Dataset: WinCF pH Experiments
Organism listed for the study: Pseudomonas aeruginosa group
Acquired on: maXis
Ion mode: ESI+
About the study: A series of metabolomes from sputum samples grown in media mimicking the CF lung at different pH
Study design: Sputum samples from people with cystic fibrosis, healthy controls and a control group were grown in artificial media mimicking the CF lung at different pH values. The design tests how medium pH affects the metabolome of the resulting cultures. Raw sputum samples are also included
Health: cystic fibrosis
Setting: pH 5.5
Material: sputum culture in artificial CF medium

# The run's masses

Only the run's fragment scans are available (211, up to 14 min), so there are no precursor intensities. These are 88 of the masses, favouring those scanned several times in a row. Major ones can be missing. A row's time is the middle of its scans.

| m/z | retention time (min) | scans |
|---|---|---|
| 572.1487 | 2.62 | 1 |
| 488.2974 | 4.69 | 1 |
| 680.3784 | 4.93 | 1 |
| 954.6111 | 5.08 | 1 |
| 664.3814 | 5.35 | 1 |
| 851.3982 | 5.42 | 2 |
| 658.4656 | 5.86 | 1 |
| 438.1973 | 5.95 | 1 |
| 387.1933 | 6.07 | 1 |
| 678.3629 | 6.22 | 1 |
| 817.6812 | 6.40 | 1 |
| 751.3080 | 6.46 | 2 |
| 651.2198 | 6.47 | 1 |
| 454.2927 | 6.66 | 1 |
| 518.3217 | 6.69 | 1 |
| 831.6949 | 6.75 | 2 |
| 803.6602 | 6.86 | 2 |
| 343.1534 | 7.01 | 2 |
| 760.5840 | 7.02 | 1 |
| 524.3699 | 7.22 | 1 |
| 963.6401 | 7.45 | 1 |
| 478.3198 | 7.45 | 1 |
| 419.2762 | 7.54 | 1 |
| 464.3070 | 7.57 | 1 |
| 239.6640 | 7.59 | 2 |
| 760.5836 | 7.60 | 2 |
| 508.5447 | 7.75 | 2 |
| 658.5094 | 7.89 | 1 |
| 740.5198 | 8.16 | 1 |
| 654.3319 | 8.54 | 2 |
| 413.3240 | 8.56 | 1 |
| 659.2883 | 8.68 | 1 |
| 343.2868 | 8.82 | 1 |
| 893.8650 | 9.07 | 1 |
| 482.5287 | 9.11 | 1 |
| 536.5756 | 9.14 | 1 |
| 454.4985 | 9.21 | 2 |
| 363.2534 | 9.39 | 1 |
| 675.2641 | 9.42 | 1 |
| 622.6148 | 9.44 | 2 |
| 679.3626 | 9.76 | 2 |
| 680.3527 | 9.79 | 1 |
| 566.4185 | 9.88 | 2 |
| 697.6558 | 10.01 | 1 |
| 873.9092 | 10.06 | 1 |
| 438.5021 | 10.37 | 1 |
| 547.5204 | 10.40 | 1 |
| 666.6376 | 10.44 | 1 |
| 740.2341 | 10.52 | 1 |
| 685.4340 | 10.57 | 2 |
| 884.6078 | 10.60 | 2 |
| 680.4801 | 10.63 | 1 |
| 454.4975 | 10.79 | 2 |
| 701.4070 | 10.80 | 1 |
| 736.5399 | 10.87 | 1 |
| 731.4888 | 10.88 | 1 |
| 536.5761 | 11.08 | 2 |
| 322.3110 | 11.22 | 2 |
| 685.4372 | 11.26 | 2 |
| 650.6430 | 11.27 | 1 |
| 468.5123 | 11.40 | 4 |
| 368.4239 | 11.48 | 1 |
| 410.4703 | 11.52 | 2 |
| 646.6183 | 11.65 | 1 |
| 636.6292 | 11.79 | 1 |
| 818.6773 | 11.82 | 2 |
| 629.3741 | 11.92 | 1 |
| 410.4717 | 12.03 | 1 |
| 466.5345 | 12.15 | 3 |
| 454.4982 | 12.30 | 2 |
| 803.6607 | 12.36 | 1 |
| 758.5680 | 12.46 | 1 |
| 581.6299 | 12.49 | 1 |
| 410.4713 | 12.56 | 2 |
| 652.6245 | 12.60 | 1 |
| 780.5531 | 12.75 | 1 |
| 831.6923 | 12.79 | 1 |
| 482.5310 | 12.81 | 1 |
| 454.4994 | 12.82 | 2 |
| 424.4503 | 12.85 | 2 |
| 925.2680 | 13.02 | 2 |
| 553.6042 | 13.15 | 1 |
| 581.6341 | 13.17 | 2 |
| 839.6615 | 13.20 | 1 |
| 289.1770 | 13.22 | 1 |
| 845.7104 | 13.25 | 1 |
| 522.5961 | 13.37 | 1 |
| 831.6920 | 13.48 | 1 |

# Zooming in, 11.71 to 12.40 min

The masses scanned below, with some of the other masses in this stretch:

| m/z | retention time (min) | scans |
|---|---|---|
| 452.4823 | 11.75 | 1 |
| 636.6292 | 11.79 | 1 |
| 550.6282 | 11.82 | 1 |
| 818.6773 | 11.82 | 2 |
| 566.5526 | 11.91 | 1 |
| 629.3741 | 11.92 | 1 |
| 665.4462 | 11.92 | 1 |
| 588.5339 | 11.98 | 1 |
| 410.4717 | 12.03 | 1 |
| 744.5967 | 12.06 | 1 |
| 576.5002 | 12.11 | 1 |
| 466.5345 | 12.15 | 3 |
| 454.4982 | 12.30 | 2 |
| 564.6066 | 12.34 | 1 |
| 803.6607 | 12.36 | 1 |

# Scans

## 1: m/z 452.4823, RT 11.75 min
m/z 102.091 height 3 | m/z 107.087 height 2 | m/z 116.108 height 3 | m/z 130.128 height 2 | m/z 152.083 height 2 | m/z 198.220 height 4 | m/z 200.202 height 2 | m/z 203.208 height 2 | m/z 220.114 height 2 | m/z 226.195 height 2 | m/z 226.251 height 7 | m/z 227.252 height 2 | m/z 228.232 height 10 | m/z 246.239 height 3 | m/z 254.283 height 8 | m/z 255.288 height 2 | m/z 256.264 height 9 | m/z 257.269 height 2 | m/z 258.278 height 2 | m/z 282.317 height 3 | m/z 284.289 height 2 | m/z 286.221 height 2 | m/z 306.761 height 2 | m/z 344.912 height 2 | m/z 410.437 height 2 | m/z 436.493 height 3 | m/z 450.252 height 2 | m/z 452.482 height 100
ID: Tentative composition C30H62NO+.

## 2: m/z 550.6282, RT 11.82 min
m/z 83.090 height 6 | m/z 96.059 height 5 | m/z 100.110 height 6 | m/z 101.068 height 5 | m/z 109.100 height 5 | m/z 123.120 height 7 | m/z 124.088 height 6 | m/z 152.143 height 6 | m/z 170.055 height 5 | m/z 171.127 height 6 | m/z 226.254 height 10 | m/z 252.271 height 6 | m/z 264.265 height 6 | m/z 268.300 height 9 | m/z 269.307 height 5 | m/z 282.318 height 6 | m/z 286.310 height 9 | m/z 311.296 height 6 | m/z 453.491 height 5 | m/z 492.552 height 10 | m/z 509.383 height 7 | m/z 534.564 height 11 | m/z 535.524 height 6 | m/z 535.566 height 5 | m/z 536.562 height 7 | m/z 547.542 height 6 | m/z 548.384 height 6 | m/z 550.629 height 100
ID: Tentative composition C38H80N+.

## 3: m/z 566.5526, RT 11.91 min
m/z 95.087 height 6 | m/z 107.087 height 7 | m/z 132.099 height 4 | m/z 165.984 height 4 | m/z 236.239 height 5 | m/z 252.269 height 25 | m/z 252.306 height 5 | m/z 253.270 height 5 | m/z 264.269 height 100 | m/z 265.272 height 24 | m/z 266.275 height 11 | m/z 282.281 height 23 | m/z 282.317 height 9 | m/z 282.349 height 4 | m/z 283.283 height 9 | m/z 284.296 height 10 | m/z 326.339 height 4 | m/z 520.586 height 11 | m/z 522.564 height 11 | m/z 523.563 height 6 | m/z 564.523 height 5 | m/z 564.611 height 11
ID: Level 3: Cer 18:1;O2/18:0 | C36H71NO3 | [M+H]+. Double-bond positions are not determined.
Peak formulas, by exact mass: 252.269: C17H34N+; 264.269: C18H34N+; 284.296: C18H38NO+; 326.339: C21H44NO+

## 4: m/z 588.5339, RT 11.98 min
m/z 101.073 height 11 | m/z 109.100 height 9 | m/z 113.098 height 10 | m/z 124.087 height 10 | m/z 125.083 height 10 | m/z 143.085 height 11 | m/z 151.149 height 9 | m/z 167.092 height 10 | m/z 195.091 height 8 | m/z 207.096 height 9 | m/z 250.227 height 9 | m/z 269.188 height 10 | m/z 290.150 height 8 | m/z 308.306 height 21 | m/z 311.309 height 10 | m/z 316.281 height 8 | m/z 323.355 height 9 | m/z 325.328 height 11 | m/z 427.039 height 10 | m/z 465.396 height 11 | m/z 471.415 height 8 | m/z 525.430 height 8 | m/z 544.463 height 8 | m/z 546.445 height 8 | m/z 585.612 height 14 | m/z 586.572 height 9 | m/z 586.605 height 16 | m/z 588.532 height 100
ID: Elutes with scan 3, and the two masses fit one molecule, C36H71NO3, as [M+H]+ there and [M+Na]+ here. The ion is then C36H71NNaO3+.

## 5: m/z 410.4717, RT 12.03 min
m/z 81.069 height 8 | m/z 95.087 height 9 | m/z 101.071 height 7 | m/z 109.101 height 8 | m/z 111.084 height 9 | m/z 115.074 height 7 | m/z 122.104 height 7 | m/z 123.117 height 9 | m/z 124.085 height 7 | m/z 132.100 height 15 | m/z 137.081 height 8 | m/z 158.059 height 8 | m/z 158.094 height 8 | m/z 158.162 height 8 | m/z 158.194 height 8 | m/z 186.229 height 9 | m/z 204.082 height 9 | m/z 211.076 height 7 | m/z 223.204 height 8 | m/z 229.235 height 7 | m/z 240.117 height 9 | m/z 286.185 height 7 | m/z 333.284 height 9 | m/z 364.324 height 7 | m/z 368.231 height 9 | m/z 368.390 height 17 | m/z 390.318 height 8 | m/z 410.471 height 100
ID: Tentative composition C28H60N+. A better scan would help confirm this.

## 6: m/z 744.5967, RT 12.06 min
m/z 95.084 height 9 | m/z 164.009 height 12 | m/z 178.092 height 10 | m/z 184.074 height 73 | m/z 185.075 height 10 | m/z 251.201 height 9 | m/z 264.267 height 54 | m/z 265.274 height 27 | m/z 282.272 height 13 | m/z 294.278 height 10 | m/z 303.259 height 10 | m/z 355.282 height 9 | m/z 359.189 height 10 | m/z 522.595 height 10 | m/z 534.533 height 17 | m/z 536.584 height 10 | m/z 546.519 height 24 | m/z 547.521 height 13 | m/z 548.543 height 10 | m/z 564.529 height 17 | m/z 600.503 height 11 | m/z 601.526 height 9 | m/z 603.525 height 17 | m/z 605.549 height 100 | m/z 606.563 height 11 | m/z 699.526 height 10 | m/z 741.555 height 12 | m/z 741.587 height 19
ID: Mass differences fit C6H12O6 to 564.529.

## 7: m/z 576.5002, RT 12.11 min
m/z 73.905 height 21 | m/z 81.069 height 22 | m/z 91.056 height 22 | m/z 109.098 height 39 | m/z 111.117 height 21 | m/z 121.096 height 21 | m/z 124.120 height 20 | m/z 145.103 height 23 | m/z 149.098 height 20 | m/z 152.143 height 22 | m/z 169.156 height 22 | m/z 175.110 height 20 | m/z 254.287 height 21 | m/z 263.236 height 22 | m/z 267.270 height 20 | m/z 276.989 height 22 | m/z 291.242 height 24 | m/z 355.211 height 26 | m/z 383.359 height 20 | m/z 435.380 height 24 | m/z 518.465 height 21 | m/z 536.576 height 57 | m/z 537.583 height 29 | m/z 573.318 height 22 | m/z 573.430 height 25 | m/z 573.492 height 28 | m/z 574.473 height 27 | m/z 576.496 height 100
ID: Tentative composition C36H66NO4+.

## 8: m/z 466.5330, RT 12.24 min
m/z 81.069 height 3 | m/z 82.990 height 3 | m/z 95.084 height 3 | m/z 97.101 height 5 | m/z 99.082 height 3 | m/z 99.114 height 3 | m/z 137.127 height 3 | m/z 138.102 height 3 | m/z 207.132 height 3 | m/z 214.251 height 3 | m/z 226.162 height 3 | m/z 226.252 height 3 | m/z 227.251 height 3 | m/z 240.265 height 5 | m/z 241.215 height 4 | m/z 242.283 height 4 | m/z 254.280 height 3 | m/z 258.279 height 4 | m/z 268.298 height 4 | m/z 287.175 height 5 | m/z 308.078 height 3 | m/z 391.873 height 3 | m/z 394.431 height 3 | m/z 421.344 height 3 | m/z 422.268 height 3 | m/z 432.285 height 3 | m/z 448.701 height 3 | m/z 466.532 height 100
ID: Tentative composition C32H68N+. A better scan would help confirm this.

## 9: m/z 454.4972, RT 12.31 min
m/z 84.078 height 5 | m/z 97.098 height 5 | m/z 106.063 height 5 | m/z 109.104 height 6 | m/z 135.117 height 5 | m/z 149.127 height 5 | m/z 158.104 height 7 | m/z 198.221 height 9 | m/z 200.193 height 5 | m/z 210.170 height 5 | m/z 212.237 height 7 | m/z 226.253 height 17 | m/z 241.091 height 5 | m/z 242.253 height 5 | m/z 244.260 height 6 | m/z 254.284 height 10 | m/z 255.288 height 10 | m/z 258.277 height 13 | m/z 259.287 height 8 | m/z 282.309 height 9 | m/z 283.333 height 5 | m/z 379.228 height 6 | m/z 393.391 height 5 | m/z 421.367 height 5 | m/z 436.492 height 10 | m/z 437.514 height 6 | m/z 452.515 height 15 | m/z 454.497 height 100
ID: Tentative composition C30H64NO+.

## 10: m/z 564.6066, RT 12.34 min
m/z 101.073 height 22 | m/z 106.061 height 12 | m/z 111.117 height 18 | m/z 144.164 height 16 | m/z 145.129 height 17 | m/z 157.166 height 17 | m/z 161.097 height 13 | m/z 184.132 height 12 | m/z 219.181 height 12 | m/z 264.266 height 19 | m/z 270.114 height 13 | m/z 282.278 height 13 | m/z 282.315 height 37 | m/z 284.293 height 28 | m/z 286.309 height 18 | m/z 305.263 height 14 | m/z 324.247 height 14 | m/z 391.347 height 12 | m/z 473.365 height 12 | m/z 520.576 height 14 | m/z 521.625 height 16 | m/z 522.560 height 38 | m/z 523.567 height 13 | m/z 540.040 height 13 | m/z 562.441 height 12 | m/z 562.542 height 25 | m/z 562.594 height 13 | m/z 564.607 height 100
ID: Tentative composition C38H78NO+. A better scan would help confirm this.

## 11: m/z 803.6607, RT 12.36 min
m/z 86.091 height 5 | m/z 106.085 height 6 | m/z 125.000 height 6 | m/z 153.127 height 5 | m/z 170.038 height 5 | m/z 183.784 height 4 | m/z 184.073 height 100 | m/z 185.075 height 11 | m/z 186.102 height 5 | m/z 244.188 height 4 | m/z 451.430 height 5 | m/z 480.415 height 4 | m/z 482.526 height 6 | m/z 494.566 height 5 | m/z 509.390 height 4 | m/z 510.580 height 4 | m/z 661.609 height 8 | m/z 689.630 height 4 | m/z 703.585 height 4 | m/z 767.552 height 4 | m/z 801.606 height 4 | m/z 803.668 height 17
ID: Tentatively the lipid SM 40:1;O3 (C45H91N2O7P, [M+H]+).
Peak formulas, by exact mass: 106.085: C4H12NO2+; 125.000: C2H6O4P+; 153.127: C10H17O+; 480.415: C26H59NO4P+; 482.526: C32H68NO+; 494.566: C34H72N+; 803.668: precursor

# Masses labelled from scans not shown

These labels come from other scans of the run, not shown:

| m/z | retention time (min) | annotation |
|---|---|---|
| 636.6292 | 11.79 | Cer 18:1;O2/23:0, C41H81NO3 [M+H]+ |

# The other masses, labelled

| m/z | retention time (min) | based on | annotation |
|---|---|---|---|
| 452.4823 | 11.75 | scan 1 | tentatively C30H62NO+ |
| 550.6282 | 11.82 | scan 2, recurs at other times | tentatively C38H80N+ (perhaps background, or a peak's tail) |
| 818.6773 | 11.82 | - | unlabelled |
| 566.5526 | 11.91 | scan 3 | Cer 18:1;O2/18:0, C36H71NO3 [M+H]+ |
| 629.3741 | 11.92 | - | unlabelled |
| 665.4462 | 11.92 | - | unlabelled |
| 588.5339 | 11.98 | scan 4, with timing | probably [M+Na]+ of the molecule that gives 566.5526 (Cer 18:1;O2/18:0) |
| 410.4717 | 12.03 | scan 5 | tentatively C28H60N+ |
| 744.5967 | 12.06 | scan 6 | unlabelled |
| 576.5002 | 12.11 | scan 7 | tentatively C36H66NO4+ |
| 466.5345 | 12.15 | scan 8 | tentatively C32H68N+ |
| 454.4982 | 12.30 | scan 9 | tentatively C30H64NO+ |
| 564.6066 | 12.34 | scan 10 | tentatively C38H78NO+ |
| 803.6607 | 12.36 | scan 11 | tentatively SM 40:1;O3, C45H91N2O7P [M+H]+ |

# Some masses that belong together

- At 11.91 min, 2 masses probably come from one molecule, Cer 18:1;O2/18:0 (C36H71NO3): 566.5526 [M+H]+ and 588.5339 [M+Na]+.